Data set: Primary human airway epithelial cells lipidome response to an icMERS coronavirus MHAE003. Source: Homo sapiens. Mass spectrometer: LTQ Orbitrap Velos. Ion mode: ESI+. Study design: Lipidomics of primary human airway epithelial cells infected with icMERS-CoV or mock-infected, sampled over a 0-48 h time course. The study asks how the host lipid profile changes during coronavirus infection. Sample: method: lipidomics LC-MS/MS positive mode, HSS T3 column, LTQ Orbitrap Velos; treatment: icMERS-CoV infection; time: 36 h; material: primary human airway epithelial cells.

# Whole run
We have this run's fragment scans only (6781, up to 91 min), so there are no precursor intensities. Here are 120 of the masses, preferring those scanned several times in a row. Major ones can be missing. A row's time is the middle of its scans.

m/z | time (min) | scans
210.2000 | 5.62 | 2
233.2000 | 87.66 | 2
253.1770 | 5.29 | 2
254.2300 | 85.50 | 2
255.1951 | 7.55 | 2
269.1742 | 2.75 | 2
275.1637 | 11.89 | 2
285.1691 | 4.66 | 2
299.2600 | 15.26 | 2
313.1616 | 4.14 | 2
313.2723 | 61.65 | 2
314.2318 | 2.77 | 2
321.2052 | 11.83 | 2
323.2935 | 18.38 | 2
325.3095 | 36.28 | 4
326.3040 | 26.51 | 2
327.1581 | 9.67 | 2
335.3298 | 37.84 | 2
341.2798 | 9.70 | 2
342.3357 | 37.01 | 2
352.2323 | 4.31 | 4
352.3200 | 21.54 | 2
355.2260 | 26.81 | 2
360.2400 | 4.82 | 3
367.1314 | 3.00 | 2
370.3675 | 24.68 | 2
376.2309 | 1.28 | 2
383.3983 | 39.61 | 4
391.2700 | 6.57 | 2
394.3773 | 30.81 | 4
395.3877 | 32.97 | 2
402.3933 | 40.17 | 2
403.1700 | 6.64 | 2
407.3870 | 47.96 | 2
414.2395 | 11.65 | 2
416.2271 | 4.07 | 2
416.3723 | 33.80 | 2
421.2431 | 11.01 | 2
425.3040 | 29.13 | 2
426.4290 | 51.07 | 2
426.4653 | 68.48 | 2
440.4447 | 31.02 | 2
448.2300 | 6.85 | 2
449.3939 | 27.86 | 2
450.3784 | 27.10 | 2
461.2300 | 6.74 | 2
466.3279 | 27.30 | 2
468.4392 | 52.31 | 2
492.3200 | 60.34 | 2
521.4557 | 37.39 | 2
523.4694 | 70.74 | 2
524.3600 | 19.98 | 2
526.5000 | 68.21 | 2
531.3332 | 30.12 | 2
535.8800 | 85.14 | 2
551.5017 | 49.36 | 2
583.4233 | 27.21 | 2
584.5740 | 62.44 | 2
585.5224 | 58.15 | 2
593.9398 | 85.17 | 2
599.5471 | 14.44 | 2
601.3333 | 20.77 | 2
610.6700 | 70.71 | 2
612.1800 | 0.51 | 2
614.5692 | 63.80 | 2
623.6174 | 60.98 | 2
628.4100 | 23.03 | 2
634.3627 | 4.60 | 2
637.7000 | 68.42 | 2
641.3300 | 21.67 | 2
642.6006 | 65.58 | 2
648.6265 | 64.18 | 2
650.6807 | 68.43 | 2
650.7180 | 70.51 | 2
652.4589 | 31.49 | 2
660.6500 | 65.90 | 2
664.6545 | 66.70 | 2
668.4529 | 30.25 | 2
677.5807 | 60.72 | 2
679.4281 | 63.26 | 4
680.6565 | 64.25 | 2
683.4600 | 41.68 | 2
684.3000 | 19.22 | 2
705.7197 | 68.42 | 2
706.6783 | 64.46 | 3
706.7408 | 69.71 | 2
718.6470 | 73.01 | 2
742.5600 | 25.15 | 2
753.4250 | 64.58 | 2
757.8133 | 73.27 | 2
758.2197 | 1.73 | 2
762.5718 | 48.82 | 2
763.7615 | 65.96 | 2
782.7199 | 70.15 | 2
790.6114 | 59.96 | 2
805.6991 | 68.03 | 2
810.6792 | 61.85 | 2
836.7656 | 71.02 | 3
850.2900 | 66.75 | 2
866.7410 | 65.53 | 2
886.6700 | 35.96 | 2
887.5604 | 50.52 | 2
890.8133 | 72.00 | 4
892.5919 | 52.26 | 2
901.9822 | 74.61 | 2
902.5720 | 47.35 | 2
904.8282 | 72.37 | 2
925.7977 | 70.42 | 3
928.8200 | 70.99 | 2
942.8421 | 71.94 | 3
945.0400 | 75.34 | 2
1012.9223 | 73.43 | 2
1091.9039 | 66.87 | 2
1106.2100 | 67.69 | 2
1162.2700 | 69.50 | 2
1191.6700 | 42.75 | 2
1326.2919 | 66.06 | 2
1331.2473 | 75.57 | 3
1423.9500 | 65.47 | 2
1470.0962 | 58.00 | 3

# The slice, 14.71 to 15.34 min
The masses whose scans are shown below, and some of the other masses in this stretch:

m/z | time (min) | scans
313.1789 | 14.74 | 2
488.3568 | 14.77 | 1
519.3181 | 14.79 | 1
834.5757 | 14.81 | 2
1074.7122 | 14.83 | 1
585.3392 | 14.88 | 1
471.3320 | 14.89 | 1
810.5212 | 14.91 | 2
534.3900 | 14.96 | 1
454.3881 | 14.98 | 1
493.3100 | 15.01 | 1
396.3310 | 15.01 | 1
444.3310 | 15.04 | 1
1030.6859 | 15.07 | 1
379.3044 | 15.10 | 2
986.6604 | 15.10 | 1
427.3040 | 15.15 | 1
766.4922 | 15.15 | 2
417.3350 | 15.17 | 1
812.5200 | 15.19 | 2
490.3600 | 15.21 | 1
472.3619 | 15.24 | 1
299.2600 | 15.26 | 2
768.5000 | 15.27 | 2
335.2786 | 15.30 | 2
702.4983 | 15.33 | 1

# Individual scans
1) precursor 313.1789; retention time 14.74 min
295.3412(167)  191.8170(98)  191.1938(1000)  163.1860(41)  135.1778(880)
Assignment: Composition C20H25O3+; not identified further. A better scan would help confirm this. Some main peaks are unassigned, so the spectrum may be mixed.

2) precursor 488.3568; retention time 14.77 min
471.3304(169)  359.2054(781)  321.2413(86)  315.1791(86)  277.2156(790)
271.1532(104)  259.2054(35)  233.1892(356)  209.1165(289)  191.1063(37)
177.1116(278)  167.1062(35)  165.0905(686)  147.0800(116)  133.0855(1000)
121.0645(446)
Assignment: [M+NH4]+ of C26H46O7, probably CC(C)(C)CC(C)(C)c1ccc(OCCOCCOCCOCCOCCOCCO)cc1. (p = 0.73). Class: Benzene and substituted derivatives.
Candidates for C26H46O7 [M+NH4]+, with the chance of each:
- CC(C)(C)CC(C)(C)c1ccc(OCCOCCOCCOCCOCCOCCO)cc1 (73%)
- not listed (27%)
Peak formulas, by exact mass:
- 471.3304 C26H47O7+ (NH3 lost)
- 359.2054 C18H31O7+ (*c1ccc(OCCOCCOCCOCCOCCOCCO)cc1)
- 315.1791 C16H27O6+
- 271.1532 C14H23O5+
- 233.1892 C16H25O+ (*CCOc1ccc(C(C)(C)CC(C)(C)C)cc1)
- 209.1165 C12H17O3+
- 165.0905 C10H13O2+
- 147.0800 C10H11O+
- 121.0645 C8H9O+

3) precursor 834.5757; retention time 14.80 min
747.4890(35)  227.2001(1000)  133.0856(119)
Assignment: [M+NH4]+ of C40H80O16; a weak lead is CCCCCCCCCCCC(=O)OCCOCCOCCOCCOCCOCCOCCOCCOCCOCCOCCOCCOCCOCCO or something close to it. (p = 0.51).
Peak formulas, by exact mass:
- 227.2001 C14H27O2+
- 133.0856 C6H13O3+

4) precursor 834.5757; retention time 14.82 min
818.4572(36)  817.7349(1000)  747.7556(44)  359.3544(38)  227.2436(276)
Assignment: Best ion formula, uncertain: C40H84NO16+. A better scan would help confirm this. Some main peaks are unassigned, so the spectrum may be mixed.

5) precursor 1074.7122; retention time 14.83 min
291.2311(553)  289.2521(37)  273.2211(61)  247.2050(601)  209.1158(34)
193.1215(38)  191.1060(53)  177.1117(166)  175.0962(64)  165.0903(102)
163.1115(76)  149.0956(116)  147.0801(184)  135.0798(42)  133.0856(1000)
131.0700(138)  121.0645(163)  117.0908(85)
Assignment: Best ion formula, uncertain: C53H104NO20+. (p = 0.53).
Candidates for C53H100O20 [M+NH4]+, with the chance of each:
- CCCCCCCCCc1ccc(OCCOCCOCCOCCOCCOCCOCCOCCOCCOCCOCCOCCOCCOCCOCCOCCOCCOCCOCCO)cc1 (44%)
- not listed (56%)
Peak formulas, by exact mass:
- 291.2311 C19H31O2+
- 273.2211 C19H29O+
- 247.2050 C17H27O+
- 191.1060 C12H15O2+
- 177.1117 C8H17O4+
- 175.0962 C8H15O4+
- 165.0903 C10H13O2+
- 163.1115 C11H15O+
- 149.0956 C10H13O+
- 147.0801 C10H11O+
- 135.0798 C9H11O+
- 133.0856 C6H13O3+
- 131.0700 C6H11O3+
- 121.0645 C8H9O+
- 117.0908 C6H13O2+

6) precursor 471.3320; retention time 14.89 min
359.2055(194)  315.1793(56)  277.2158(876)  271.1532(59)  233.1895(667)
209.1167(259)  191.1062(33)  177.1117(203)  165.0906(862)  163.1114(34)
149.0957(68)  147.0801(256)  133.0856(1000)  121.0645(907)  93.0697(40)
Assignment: [M+H]+ of C26H46O7; best candidate, uncertain: CC(C)(C)CC(C)(C)c1ccc(OCCOCCOCCOCCOCCOCCO)cc1. (p = 0.67). Class: Benzene and substituted derivatives.
Candidates for C26H46O7 [M+H]+, with the chance of each:
- CC(C)(C)CC(C)(C)c1ccc(OCCOCCOCCOCCOCCOCCO)cc1 (67%)
- not listed (33%)
Peak formulas, by exact mass:
- 359.2055 C18H31O7+
- 315.1793 C16H27O6+
- 277.2158 C18H29O2+
- 271.1532 C14H23O5+
- 233.1895 C16H25O+
- 209.1167 C12H17O3+
- 165.0906 C10H13O2+
- 149.0957 C10H13O+
- 147.0801 C10H11O+
- 121.0645 C8H9O+

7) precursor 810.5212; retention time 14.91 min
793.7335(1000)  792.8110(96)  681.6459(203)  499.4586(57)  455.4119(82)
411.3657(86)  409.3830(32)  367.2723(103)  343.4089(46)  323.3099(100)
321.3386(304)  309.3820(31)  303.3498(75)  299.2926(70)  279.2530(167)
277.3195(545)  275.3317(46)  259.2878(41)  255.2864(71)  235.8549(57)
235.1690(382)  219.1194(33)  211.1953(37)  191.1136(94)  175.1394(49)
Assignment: Composition C40H76NO15+; not identified further. A better scan would help confirm this. Some main peaks are unassigned, so the spectrum may be mixed.

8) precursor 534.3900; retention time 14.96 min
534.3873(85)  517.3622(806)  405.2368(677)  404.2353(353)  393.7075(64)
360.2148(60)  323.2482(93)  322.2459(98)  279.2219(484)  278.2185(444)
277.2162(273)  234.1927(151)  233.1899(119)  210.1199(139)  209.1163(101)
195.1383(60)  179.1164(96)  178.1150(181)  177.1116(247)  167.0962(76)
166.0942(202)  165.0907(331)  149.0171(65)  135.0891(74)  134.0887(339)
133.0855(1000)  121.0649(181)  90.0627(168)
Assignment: Mass differences fit NH3 to 517.3622. By mass alone: 121.0649 C8H9O+. Ranked ion formulas (unconfirmed): C30H52N3O5+ 0.21.

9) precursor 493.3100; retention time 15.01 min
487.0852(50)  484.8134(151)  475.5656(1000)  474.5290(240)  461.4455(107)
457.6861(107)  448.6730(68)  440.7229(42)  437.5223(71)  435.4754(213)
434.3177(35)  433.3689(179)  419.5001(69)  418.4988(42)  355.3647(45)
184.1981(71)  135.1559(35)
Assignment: Best ion formula, uncertain: C26H46NaO7+. This ion alone may not settle the call.

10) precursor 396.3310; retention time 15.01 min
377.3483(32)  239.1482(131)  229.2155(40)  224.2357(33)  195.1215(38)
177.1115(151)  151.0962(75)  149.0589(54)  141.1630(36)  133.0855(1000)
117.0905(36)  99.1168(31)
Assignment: Ion C20H46NO6+, likely [M+NH4]+ of C20H42O6; structure open. (p = 0.96). Class: Organooxygen compounds.
Candidates for C20H42O6 [M+NH4]+, with the chance of each:
- 2-[2-[2-[2-(2-decoxyethoxy)ethoxy]ethoxy]ethoxy]ethanol, CCCCCCCCCCOCCOCCOCCOCCOCCO (46%)
- CCCCCC(C)CCCOCCOCCOCCOCCOCCO (5%)
- CCCCCCC(C)CCOCCOCCOCCOCCOCCO (5%)
- CC(C)CCCCCCCOCCOCCOCCOCCOCCO (4%)
- CCCCCCCC(C)COCCOCCOCCOCCOCCO (3%)
- not listed (37%)
Peak formulas, by exact mass:
- 239.1482 C10H23O6+
- 177.1115 C8H17O4+
- 151.0962 C6H15O4+
- 133.0855 C6H13O3+

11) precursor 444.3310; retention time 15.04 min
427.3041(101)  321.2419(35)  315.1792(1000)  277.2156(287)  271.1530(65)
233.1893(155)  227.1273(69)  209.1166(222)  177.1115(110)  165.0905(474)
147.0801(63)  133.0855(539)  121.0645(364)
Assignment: Composition C24H46NO6+; not identified further. (p = 1.00). Class: Benzene and substituted derivatives.
Peak formulas, by exact mass:
- 427.3041 C24H43O6+ (NH3 lost)
- 315.1792 C16H27O6+
- 271.1530 C14H23O5+
- 233.1893 C16H25O+
- 227.1273 C12H19O4+
- 209.1166 C12H17O3+
- 165.0905 C10H13O2+
- 147.0801 C10H11O+
- 121.0645 C8H9O+

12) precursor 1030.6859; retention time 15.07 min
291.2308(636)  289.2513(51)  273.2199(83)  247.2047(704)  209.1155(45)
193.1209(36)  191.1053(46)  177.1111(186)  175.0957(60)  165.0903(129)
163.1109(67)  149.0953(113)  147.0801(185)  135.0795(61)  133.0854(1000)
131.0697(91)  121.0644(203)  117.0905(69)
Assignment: [M+NH4]+ of C51H96O19; best candidate, uncertain: CCCCCCCCCc1ccc(OCCOCCOCCOCCOCCOCCOCCOCCOCCOCCOCCOCCOCCOCCOCCOCCOCCOCCO)cc1. (p = 0.68).
Candidates for C51H96O19 [M+NH4]+, with the chance of each:
- CCCCCCCCCc1ccc(OCCOCCOCCOCCOCCOCCOCCOCCOCCOCCOCCOCCOCCOCCOCCOCCOCCOCCO)cc1 (68%)
- not listed (32%)
Peak formulas, by exact mass:
- 291.2308 C19H31O2+
- 289.2513 C20H33O+
- 273.2199 C19H29O+
- 247.2047 C17H27O+
- 209.1155 C12H17O3+
- 191.1053 C12H15O2+
- 177.1111 C8H17O4+
- 175.0957 C8H15O4+
- 165.0903 C10H13O2+
- 163.1109 C11H15O+
- 149.0953 C10H13O+
- 147.0801 C10H11O+
- 135.0795 C9H11O+
- 133.0854 C6H13O3+
- 131.0697 C6H11O3+
- 121.0644 C8H9O+
- 117.0905 C6H13O2+

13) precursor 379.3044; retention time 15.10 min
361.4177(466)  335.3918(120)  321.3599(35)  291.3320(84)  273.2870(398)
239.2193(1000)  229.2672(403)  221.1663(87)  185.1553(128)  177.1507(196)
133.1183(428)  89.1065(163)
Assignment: Composition C20H43O6+; not identified further. A better scan would help confirm this. Some main peaks are unassigned, so the spectrum may be mixed.

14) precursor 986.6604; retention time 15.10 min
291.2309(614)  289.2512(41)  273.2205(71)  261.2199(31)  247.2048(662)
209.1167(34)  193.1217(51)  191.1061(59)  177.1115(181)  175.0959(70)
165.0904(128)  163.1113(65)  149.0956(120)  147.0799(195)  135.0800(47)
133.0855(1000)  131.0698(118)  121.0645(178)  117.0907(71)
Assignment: [M+NH4]+ of C49H92O18; best candidate, uncertain: CCCCCCCCCc1ccc(OCCOCCOCCOCCOCCOCCOCCOCCOCCOCCOCCOCCOCCOCCOCCOCCOCCO)cc1. (p = 0.60).
Candidates for C49H92O18 [M+NH4]+, with the chance of each:
- CCCCCCCCCc1ccc(OCCOCCOCCOCCOCCOCCOCCOCCOCCOCCOCCOCCOCCOCCOCCOCCOCCO)cc1 (60%)
- not listed (40%)
Peak formulas, by exact mass:
- 291.2309 C19H31O2+
- 289.2512 C20H33O+
- 273.2205 C19H29O+
- 247.2048 C17H27O+
- 193.1217 C12H17O2+
- 191.1061 C12H15O2+
- 177.1115 C8H17O4+
- 175.0959 C8H15O4+
- 165.0904 C10H13O2+
- 163.1113 C11H15O+
- 149.0956 C10H13O+
- 147.0799 C10H11O+
- 135.0800 C9H11O+
- 133.0855 C6H13O3+
- 131.0698 C6H11O3+
- 121.0645 C8H9O+
- 117.0907 C6H13O2+

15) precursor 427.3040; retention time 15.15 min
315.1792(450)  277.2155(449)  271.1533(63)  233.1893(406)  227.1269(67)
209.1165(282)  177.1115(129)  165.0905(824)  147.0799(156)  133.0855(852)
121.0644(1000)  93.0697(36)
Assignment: [M+H]+ of C24H42O6; best candidate, uncertain: CC(C)(C)CC(C)(C)c1ccc(OCCOCCOCCOCCOCCO)cc1. (p = 0.69). Class: Benzene and substituted derivatives.
Candidates for C24H42O6 [M+H]+, with the chance of each:
- CC(C)(C)CC(C)(C)c1ccc(OCCOCCOCCOCCOCCO)cc1 (69%)
- CCCCCC(C)(C)c1ccc(OCCOCCOCCOCCOCCO)cc1 (4%)
- not listed (27%)
Peak formulas, by exact mass:
- 315.1792 C16H27O6+
- 277.2155 C18H29O2+
- 271.1533 C14H23O5+
- 233.1893 C16H25O+
- 227.1269 C12H19O4+
- 209.1165 C12H17O3+
- 165.0905 C10H13O2+
- 147.0799 C10H11O+
- 121.0644 C8H9O+

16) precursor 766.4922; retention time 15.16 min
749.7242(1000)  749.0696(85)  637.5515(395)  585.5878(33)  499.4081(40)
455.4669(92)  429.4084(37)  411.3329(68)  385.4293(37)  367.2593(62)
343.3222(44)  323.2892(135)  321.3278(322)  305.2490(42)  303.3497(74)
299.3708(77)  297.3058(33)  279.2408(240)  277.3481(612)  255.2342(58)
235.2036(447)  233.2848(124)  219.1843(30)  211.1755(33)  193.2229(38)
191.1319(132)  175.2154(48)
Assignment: Composition C38H72NO14+; not identified further. A better scan would help confirm this. Some main peaks are unassigned, so the spectrum may be mixed.

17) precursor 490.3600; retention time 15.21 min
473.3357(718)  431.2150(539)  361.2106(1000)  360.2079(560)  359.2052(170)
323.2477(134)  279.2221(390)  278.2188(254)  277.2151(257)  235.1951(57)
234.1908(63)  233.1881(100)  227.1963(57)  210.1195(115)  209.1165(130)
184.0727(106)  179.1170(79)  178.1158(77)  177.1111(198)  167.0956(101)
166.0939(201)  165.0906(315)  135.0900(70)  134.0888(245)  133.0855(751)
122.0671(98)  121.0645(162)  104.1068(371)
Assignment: C26H49N3NaO4+ fits the precursor's mass; [M+Na]+ of C26H49N3O4. Structure not assigned.
Peak formulas, by exact mass:
- 473.3357 C26H46N2NaO4+ (NH3 lost)
- 361.2106 C18H30N2NaO4+
- 278.2188 C14H29N3NaO+
- 277.2151 C18H29O2+
- 210.1195 C8H17N3NaO2+
- 209.1165 C12H17O3+
- 179.1170 C10H15N2O+
- 166.0939 C6H13N3NaO+
- 165.0906 C10H13O2+
- 121.0645 C8H9O+
- 104.1068 C5H14NO+

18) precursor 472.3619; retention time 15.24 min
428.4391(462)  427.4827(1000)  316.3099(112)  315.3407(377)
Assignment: Best ion formula, uncertain: C26H50NO6+. A better scan would help confirm this. Some main peaks are unassigned, so the spectrum may be mixed.

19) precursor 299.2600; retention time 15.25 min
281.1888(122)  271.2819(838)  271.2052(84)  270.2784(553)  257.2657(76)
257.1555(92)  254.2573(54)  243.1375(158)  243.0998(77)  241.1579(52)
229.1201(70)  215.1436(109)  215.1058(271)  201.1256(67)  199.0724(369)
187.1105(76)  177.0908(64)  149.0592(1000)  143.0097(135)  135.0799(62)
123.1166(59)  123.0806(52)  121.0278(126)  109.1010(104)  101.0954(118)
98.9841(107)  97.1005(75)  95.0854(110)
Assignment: By mass alone: 97.1005 C7H13+, 95.0854 C7H11+.

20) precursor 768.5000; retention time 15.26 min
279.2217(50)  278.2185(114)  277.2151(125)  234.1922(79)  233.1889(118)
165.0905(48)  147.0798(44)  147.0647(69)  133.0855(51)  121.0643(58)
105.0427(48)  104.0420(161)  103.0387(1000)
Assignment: Best ion formula, uncertain: C36H75NNaO14+. This ion alone may not settle the call. (p = 0.55).
Peak formulas, by exact mass:
- 277.2151 C18H29O2+
- 233.1889 C16H25O+
- 165.0905 C10H13O2+
- 147.0798 C10H11O+
- 147.0647 C6H11O4+
- 133.0855 C6H13O3+
- 121.0643 C8H9O+
- 103.0387 C4H7O3+

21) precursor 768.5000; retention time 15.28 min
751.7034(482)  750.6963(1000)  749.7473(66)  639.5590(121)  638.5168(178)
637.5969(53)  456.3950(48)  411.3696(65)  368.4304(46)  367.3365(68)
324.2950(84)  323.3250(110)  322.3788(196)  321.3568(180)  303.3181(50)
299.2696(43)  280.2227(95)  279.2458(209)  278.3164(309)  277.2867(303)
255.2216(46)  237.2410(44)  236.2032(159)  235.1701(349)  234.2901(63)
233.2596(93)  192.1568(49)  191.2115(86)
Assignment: Best ion formula, uncertain: C36H75NNaO14+. This ion alone may not settle the call. Some main peaks are unassigned, so the spectrum may be mixed.

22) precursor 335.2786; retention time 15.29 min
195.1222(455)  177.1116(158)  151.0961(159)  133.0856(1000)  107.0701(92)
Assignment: [M+H]+ of C18H38O5; a weak lead is 2-[2-[2-(2-decoxyethoxy)ethoxy]ethoxy]ethanol, CCCCCCCCCCOCCOCCOCCOCCO or something close to it. (p = 0.63). Class: Organooxygen compounds.
Peak formulas, by exact mass:
- 195.1222 C8H19O5+
- 151.0961 C6H15O4+
- 107.0701 C4H11O3+

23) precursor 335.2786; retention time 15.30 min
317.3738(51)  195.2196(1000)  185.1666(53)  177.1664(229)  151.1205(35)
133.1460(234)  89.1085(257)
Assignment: Composition C18H39O5+; not identified further. A better scan would help confirm this. Some main peaks are unassigned, so the spectrum may be mixed.

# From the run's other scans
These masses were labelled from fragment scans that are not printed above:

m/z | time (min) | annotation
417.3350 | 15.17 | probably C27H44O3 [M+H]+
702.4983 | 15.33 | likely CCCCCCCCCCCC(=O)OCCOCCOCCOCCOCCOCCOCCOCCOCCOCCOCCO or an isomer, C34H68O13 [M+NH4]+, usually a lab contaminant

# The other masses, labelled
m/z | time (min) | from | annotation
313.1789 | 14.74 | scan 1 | probably C20H25O3+ (the spectrum may be mixed)
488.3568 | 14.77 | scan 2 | likely CC(C)(C)CC(C)(C)c1ccc(OCCOCCOCCOCCOCCOCCO)cc1, C26H46O7 [M+NH4]+, usually a lab contaminant
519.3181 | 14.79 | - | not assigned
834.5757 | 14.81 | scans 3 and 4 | tentatively CCCCCCCCCCCC(=O)OCCOCCOCCOCCOCCOCCOCCOCCOCCOCCOCCOCCOCCOCCO or an isomer, C40H80O16 [M+NH4]+, usually a lab contaminant
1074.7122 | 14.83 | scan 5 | tentatively C53H104NO20+
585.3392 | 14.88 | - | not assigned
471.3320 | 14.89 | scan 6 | tentatively CC(C)(C)CC(C)(C)c1ccc(OCCOCCOCCOCCOCCOCCO)cc1, C26H46O7 [M+H]+, usually a lab contaminant
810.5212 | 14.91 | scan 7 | probably C40H76NO15+ (the spectrum may be mixed), in a PEG-type series, so probably a contaminant
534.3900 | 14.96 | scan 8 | not assigned
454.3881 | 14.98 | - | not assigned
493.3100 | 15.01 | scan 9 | tentatively C26H46NaO7+
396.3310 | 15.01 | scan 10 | probably C20H42O6 [M+NH4]+
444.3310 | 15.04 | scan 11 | C24H46NO6+
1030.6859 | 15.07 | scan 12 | tentatively CCCCCCCCCc1ccc(OCCOCCOCCOCCOCCOCCOCCOCCOCCOCCOCCOCCOCCOCCOCCOCCOCCOCCO)cc1, C51H96O19 [M+NH4]+, usually a lab contaminant
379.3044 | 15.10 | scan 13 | probably C20H43O6+ (the spectrum may be mixed)
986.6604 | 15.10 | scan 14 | tentatively CCCCCCCCCc1ccc(OCCOCCOCCOCCOCCOCCOCCOCCOCCOCCOCCOCCOCCOCCOCCOCCOCCO)cc1, C49H92O18 [M+NH4]+, usually a lab contaminant
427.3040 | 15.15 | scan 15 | tentatively CC(C)(C)CC(C)(C)c1ccc(OCCOCCOCCOCCOCCO)cc1, C24H42O6 [M+H]+, usually a lab contaminant
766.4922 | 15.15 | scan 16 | probably C38H72NO14+ (the spectrum may be mixed), in a PEG-type series, so probably a contaminant
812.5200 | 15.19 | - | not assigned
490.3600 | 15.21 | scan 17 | probably C26H49N3O4 [M+Na]+
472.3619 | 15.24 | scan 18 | tentatively C26H50NO6+ (the spectrum may be mixed)
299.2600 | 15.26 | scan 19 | not assigned
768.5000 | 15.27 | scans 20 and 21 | tentatively C36H75NNaO14+
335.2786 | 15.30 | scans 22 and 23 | tentatively 2-[2-[2-(2-decoxyethoxy)ethoxy]ethoxy]ethanol or an isomer, C18H38O5 [M+H]+, usually a lab contaminant